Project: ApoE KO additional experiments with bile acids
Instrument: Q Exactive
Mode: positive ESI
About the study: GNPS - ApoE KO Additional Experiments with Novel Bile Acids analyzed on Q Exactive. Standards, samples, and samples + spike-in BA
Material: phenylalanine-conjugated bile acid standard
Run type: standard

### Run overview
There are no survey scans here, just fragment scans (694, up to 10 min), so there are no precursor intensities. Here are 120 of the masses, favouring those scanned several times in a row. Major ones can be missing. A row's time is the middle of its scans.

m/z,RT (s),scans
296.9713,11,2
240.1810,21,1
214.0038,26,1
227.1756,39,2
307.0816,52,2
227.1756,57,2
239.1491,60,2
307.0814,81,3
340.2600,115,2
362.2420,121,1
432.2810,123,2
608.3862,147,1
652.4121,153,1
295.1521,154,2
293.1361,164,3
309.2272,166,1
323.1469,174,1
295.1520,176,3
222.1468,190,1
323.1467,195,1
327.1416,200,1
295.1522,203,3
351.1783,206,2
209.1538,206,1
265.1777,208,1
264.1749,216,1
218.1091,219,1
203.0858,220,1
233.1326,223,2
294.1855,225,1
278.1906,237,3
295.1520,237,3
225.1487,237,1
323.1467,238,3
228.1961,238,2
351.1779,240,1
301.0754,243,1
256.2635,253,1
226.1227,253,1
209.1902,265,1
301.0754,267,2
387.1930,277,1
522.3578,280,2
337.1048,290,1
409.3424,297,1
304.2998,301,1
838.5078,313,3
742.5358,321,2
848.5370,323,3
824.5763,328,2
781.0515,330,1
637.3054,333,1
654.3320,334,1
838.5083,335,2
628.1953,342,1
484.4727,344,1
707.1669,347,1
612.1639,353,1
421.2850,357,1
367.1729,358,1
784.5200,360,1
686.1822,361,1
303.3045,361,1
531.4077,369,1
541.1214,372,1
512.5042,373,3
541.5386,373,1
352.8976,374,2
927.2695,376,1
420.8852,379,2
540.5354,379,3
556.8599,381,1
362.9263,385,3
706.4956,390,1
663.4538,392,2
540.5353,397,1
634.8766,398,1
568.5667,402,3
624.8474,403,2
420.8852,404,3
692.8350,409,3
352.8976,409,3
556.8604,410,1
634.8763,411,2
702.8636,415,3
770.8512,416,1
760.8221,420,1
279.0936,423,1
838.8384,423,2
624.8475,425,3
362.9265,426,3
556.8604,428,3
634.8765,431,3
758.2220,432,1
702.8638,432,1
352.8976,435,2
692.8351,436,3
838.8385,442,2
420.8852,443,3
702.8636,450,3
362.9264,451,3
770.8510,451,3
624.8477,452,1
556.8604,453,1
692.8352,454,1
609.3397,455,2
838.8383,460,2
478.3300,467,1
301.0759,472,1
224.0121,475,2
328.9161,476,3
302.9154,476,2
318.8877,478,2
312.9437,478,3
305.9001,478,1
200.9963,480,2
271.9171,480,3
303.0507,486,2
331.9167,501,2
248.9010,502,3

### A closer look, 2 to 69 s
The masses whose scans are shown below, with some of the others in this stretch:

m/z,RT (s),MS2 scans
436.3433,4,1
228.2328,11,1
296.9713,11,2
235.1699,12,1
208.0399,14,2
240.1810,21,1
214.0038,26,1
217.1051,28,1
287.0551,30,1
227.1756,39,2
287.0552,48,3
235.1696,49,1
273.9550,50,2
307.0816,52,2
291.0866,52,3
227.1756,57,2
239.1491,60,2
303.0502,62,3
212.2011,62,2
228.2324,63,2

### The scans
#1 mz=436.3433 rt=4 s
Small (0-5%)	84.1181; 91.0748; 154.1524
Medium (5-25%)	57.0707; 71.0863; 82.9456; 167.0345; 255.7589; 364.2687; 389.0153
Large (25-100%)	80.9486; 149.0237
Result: C26H46NO4+; most likely C26H42O4 as [M+NH4]+. No structure assigned.
Candidates for C26H42O4 [M+NH4]+, with the chance of each:
  11% Dinonyl phthalate, CCCCCCCCCOC(=O)c1ccccc1C(=O)OCCCCCCCCC
  5% Octyl decyl phthalate, CCCCCCCCCCOC(=O)c1ccccc1C(=O)OCCCCCCCC
  4% 1-O-heptyl 2-O-undecyl benzene-1,2-dicarboxylate, CCCCCCCCCCCOC(=O)c1ccccc1C(=O)OCCCCCCC
  3% bis(2-ethylheptyl) benzene-1,2-dicarboxylate, CCCCCC(CC)COC(=O)c1ccccc1C(=O)OCC(CC)CCCCC
  77% none of these
Fragment ions:
  167.0345 C8H7O4+
  149.0237 C8H5O3+
  91.0748 C4H11O2+
  71.0863 C5H11+
  57.0707 C4H9+

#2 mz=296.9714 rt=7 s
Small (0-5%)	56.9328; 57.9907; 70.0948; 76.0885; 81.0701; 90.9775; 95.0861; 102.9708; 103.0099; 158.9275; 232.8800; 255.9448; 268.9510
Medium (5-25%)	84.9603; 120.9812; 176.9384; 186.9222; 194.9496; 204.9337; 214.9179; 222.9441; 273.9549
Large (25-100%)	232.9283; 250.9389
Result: Likely inorganic or metal-containing ion.

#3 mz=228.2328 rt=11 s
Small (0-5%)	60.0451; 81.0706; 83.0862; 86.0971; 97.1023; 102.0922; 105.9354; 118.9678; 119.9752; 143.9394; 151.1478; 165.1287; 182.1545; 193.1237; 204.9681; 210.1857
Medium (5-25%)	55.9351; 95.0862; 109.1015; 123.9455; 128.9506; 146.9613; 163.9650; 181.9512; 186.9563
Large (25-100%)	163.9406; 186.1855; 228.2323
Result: Mass differences fit C3H6 to 186.1855. Small ions: 60.0451 C2H6NO+.

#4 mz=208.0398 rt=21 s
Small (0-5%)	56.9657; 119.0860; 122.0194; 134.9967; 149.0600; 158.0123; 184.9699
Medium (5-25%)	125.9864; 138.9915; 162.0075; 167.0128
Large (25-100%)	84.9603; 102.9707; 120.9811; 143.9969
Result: Likely calcium adduct ion: CaC7H10N3O2+.

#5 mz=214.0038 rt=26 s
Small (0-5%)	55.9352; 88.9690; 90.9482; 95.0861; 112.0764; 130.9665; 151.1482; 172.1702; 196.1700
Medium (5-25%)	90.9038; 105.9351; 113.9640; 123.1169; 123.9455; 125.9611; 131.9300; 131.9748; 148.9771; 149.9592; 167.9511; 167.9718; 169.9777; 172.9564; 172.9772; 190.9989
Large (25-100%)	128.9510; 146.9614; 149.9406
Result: Likely inorganic or metal-containing ion.

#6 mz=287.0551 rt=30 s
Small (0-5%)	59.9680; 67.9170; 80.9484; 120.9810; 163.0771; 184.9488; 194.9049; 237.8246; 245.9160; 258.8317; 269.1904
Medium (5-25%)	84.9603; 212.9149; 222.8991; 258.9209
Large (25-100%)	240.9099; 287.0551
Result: Likely inorganic or metal-containing ion.

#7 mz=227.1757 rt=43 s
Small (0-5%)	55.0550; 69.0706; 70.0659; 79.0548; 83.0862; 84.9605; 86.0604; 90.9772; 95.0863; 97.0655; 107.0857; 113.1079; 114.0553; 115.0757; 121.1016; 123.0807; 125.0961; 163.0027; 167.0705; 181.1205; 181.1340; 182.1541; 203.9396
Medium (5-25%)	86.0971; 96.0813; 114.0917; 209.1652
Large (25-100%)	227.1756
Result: The ion is C12H23N2O2+.
Fragment ions:
  227.1756 C12H23N2O2+ precursor
  209.1652 C12H21N2O+ (H2O lost)
  182.1541 C11H20NO+ (CH3NO lost)
  181.1340 C10H17N2O+ (C2H6O lost)
  123.0807 C8H11O+ (C4H12N2O lost)
  121.1016 C9H13+ (C3H10N2O2 lost)
  115.0757 C6H11O2+ (C6H12N2 lost)
  114.0917 C6H12NO+ (C6H11NO lost)
  113.1079 C6H13N2+ (C6H10O2 lost)
  97.0655 C6H9O+ (C6H14N2O lost)
  96.0813 C6H10N+ (C6H13NO2 lost)
  86.0971 C5H12N+ (C7H11NO2 lost)
  86.0604 C4H8NO+ (C8H15NO lost)
  83.0862 C6H11+ (C6H12N2O2 lost)
  79.0548 C6H7+ (C6H16N2O2 lost)
  70.0659 C4H8N+ (C8H15NO2 lost)
  69.0706 C5H9+ (C7H14N2O2 lost)
  55.0550 C4H7+ (C8H16N2O2 lost)

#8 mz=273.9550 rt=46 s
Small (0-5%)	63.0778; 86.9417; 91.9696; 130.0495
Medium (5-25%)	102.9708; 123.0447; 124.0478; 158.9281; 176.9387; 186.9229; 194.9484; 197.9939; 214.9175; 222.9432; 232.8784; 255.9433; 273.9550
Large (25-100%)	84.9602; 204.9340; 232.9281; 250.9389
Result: Likely inorganic or metal-containing ion.

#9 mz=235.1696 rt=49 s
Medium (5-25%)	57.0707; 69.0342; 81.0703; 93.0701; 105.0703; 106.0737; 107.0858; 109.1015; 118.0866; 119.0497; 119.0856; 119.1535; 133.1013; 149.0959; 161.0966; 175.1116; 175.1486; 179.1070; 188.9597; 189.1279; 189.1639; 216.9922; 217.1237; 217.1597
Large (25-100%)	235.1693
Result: C15H23O2+; most likely C15H22O2 as [M+H]+. No structure assigned.
Fragment ions:
  235.1693 C15H23O2+ precursor
  217.1597 C15H21O+ (H2O lost)
  189.1639 C14H21+ (CH2O2 lost)
  189.1279 C13H17O+ (C2H6O lost)
  179.1070 C11H15O2+ (C4H8 lost)
  175.1486 C13H19+ (C2H4O2 lost)
  175.1116 C12H15O+ (C3H8O lost)
  161.0966 C11H13O+ (C4H10O lost)
  149.0959 C10H13O+ (C5H10O lost)
  133.1013 C10H13+ (C5H10O2 lost)
  119.0856 C9H11+ (C6H12O2 lost)
  119.0497 C8H7O+ (C7H16O lost)
  109.1015 C8H13+ (C7H10O2 lost)
  107.0858 C8H11+ (C7H12O2 lost)
  105.0703 C8H9+ (C7H14O2 lost)
  93.0701 C7H9+ (C8H14O2 lost)
  81.0703 C6H9+ (C9H14O2 lost)
  69.0342 C4H5O+ (C11H18O lost)
  57.0707 C4H9+ (C11H14O2 lost)

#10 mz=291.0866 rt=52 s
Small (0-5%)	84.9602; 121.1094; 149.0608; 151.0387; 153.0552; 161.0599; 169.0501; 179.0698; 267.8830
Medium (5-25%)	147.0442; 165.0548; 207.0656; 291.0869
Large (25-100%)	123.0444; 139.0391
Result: Level 2: epicatechin | C15H14O6 | [M+H]+ | Oc1cc(O)c2c(c1)OC(c1ccc(O)c(O)c1)C(O)C2 Alternative with the same formula: 3`,4,4`,5,7-Pentahydroxyflavan (Oc1cc(O)c2c(c1)OC(c1ccc(O)c(O)c1)CC2O).
Fragment ions:
  291.0869 C15H15O6+ precursor
  207.0656 C11H11O4+ (C4H4O2 lost)
  179.0698 C10H11O3+ (C5H4O3 lost)
  169.0501 C8H9O4+ (C7H6O2 lost)
  165.0548 C9H9O3+ (C6H6O3 lost)
  161.0599 C10H9O2+ (C5H6O4 lost)
  153.0552 C8H9O3+ (C7H6O3 lost)
  151.0387 C8H7O3+ (C7H8O3 lost)
  147.0442 C9H7O2+ (C6H8O4 lost)
  139.0391 C7H7O3+ (C8H8O3 lost)
  123.0444 C7H7O2+ (C8H8O4 lost)

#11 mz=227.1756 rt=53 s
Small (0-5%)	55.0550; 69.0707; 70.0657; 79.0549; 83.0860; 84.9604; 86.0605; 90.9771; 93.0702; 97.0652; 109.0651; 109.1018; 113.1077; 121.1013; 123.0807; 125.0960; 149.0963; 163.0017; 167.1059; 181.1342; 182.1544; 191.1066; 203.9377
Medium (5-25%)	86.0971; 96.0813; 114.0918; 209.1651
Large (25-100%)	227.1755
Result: The ion is C12H23N2O2+.
Fragment ions:
  227.1755 C12H23N2O2+ precursor
  209.1651 C12H21N2O+ (H2O lost)
  182.1544 C11H20NO+ (CH3NO lost)
  181.1342 C10H17N2O+ (C2H6O lost)
  149.0963 C10H13O+
  125.0960 C8H13O+ (C4H10N2O lost)
  123.0807 C8H11O+ (C4H12N2O lost)
  121.1013 C9H13+ (C3H10N2O2 lost)
  114.0918 C6H12NO+ (C6H11NO lost)
  113.1077 C6H13N2+ (C6H10O2 lost)
  109.1018 C8H13+ (C4H10N2O2 lost)
  109.0651 C7H9O+ (C5H14N2O lost)
  97.0652 C6H9O+ (C6H14N2O lost)
  96.0813 C6H10N+ (C6H13NO2 lost)
  93.0702 C7H9+ (C5H14N2O2 lost)
  86.0971 C5H12N+ (C7H11NO2 lost)
  86.0605 C4H8NO+ (C8H15NO lost)
  83.0860 C6H11+ (C6H12N2O2 lost)
  79.0549 C6H7+ (C6H16N2O2 lost)
  70.0657 C4H8N+ (C8H15NO2 lost)
  69.0707 C5H9+ (C7H14N2O2 lost)
  55.0550 C4H7+ (C8H16N2O2 lost)

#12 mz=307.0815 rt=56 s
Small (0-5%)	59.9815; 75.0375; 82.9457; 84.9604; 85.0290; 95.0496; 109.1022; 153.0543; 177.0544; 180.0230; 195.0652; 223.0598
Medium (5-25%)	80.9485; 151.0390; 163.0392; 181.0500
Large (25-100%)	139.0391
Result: C15H14O7, seen as [M+H]+. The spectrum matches Epigallocatechin, Oc1cc(O)c2c(c1)OC(c1cc(O)c(O)c(O)c1)C(O)C2 (MSI level 2).
Fragment ions:
  223.0598 C11H11O5+ (C4H4O2 lost)
  195.0652 C10H11O4+ (C5H4O3 lost)
  181.0500 C9H9O4+ (piece *C1Oc2cc(O)cc(O)c2CC1O)
  177.0544 C10H9O3+ (C5H6O4 lost)
  163.0392 C9H7O3+ (C6H8O4 lost)
  153.0543 C8H9O3+ (C7H6O4 lost)
  151.0390 C8H7O3+ (C7H8O4 lost)
  139.0391 C7H7O3+ (C8H8O4 lost)
  95.0496 C6H7O+

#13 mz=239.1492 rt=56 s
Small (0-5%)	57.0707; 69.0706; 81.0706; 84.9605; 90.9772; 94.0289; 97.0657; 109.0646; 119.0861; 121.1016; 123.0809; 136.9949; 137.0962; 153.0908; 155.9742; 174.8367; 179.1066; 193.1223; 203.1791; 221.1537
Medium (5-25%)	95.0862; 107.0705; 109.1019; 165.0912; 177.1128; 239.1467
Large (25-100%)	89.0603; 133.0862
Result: [M+H]+ of C10H22O6, probably pentaethylene glycol, OCCOCCOCCOCCOCCO.
Candidates for C10H22O6 [M+H]+, with the chance of each:
  86% pentaethylene glycol, OCCOCCOCCOCCOCCO
  14% none of these
Fragment ions:
  239.1467 C10H23O6+ precursor
  177.1128 C8H17O4+ (piece *CCOCCOCCOCCO)
  133.0862 C6H13O3+ (piece *CCOCCOCCO)
  123.0809 C8H11O+
  109.1019 C8H13+
  107.0705 C4H11O3+ (piece *OCCOCCO)
  95.0862 C7H11+
  89.0603 C4H9O2+ (piece *CCOCCO)
  81.0706 C6H9+

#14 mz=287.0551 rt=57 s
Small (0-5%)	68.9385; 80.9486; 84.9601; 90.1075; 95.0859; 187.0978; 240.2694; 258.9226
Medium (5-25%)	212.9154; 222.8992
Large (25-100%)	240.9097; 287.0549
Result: Likely inorganic or metal-containing ion.

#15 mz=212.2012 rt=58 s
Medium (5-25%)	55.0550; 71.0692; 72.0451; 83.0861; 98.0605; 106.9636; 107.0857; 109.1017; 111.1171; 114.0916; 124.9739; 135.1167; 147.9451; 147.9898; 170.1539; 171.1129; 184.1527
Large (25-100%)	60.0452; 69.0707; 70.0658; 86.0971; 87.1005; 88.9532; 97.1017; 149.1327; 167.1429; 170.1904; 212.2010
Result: C13H26NO+; most likely C13H25NO as [M+H]+. No structure assigned.
Candidates for C13H25NO [M+H]+, with the chance of each:
  42% N-undec-10-enylacetamide, C=CCCCCCCCCCNC(C)=O
  58% none of these
Fragment ions:
  212.2010 C13H26NO+ precursor
  170.1904 C11H24N+ (C2H2O lost)
  170.1539 C10H20NO+ (C3H6 lost)
  167.1429 C11H19O+ (C2H7N lost)
  149.1327 C11H17+
  135.1167 C10H15+
  114.0916 C6H12NO+ (C7H14 lost)
  111.1171 C8H15+ (C5H11NO lost)
  109.1017 C8H13+ (C5H13NO lost)
  107.0857 C8H11+
  98.0605 C5H8NO+ (C8H18 lost)
  97.1017 C7H13+ (C6H13NO lost)
  86.0971 C5H12N+ (C8H14O lost)
  83.0861 C6H11+ (C7H15NO lost)
  72.0451 C3H6NO+ (C10H20 lost)
  70.0658 C4H8N+ (C9H18O lost)
  69.0707 C5H9+ (C8H17NO lost)
  60.0452 C2H6NO+ (C11H20 lost)
  55.0550 C4H7+ (C9H19NO lost)

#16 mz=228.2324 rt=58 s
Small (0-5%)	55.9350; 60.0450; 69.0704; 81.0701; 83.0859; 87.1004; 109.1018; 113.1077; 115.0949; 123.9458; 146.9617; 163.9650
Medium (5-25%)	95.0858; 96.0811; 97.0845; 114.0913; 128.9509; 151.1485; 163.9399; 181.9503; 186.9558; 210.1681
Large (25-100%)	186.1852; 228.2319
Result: Best ion formula, uncertain: C14H30NO+.
Fragment ions:
  228.2319 C14H30NO+ precursor
  186.1852 C11H24NO+ (C3H6 lost)
  151.1485 C11H19+
  114.0913 C6H12NO+ (C8H18 lost)
  109.1018 C8H13+
  96.0811 C6H10N+
  95.0858 C7H11+
  81.0701 C6H9+

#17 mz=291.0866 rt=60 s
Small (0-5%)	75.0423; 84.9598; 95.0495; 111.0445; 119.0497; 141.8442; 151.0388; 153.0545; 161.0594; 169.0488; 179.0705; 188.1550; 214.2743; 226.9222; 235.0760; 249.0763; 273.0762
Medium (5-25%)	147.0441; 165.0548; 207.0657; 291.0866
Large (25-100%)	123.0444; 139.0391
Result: Neutral formula C15H14O6 ([M+H]+); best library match epicatechin, SMILES Oc1cc(O)c2c(c1)OC(c1ccc(O)c(O)c1)C(O)C2. Ambiguous: 3`,4,4`,5,7-Pentahydroxyflavan (Oc1cc(O)c2c(c1)OC(c1ccc(O)c(O)c1)CC2O) fits too.
Fragment ions:
  291.0866 C15H15O6+ precursor
  273.0762 C15H13O5+ (H2O lost)
  249.0763 C13H13O5+ (C2H2O lost)
  207.0657 C11H11O4+ (C4H4O2 lost)
  179.0705 C10H11O3+ (C5H4O3 lost)
  165.0548 C9H9O3+ (C6H6O3 lost)
  161.0594 C10H9O2+ (C5H6O4 lost)
  153.0545 C8H9O3+ (C7H6O3 lost)
  151.0388 C8H7O3+ (C7H8O3 lost)
  147.0441 C9H7O2+ (C6H8O4 lost)
  139.0391 C7H7O3+ (C8H8O3 lost)
  123.0444 C7H7O2+ (C8H8O4 lost)
  119.0497 C8H7O+ (C7H8O5 lost)
  95.0495 C6H7O+ (C9H8O5 lost)

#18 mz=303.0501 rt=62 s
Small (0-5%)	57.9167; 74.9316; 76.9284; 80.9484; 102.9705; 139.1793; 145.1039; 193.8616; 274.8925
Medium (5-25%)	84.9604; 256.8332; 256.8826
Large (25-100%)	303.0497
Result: Likely inorganic or metal-containing ion.

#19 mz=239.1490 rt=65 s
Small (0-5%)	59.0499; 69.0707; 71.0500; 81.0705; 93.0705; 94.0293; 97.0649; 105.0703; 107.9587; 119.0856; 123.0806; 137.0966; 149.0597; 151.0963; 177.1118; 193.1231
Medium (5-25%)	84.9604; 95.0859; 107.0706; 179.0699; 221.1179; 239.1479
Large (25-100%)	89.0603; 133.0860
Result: [M+H]+ of C10H22O6, probably pentaethylene glycol, OCCOCCOCCOCCOCCO. Class: Organooxygen compounds.
Candidates for C10H22O6 [M+H]+, with the chance of each:
  86% pentaethylene glycol, OCCOCCOCCOCCOCCO
  14% none of these
Fragment ions:
  239.1479 C10H23O6+ precursor
  151.0963 C6H15O4+ (piece *OCCOCCOCCO)
  133.0860 C6H13O3+ (piece *CCOCCOCCO)
  119.0856 C9H11+
  107.0706 C4H11O3+ (piece *OCCOCCO)
  95.0859 C7H11+
  93.0705 C7H9+
  89.0603 C4H9O2+ (piece *CCOCCO)
  81.0705 C6H9+

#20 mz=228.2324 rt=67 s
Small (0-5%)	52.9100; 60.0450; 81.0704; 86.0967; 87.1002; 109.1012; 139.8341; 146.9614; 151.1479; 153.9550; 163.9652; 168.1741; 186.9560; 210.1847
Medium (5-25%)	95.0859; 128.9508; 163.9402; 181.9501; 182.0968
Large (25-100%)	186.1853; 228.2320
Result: Best ion formula, uncertain: C14H30NO+. A better scan would help confirm this.
Fragment ions:
  228.2320 C14H30NO+ precursor
  186.1853 C11H24NO+ (C3H6 lost)
  151.1479 C11H19+
  109.1012 C8H13+
  95.0859 C7H11+
  81.0704 C6H9+

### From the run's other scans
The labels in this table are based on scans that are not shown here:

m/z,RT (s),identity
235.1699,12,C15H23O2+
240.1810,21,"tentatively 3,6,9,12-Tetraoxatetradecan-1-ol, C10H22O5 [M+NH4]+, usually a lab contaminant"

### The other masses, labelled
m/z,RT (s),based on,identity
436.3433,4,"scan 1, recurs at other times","probably C26H42O4 [M+NH4]+ (perhaps background, or a peak's tail)"
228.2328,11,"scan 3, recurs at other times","unlabelled (perhaps background, or a peak's tail)"
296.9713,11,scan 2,probably an inorganic or metal-containing ion
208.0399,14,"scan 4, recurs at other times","probably a calcium adduct ion (perhaps background, or a peak's tail)"
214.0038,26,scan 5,probably an inorganic or metal-containing ion
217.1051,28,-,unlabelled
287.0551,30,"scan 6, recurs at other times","probably an inorganic or metal-containing ion (perhaps background, or a peak's tail)"
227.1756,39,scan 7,C12H23N2O2+
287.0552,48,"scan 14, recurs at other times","probably an inorganic or metal-containing ion (perhaps background, or a peak's tail)"
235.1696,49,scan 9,probably C15H22O2 [M+H]+
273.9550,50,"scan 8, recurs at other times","probably an inorganic or metal-containing ion (perhaps background, or a peak's tail)"
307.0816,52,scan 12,"putatively Epigallocatechin, C15H14O7 [M+H]+"
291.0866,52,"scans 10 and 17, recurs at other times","putatively epicatechin or an isomer, C15H14O6 [M+H]+ (perhaps background, or a peak's tail)"
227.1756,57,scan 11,C12H23N2O2+
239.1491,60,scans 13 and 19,"likely pentaethylene glycol, C10H22O6 [M+H]+, usually a lab contaminant"
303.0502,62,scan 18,probably an inorganic or metal-containing ion
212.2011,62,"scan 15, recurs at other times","probably C13H25NO [M+H]+ (perhaps background, or a peak's tail)"
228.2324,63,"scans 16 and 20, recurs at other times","tentatively C14H30NO+ (perhaps background, or a peak's tail)"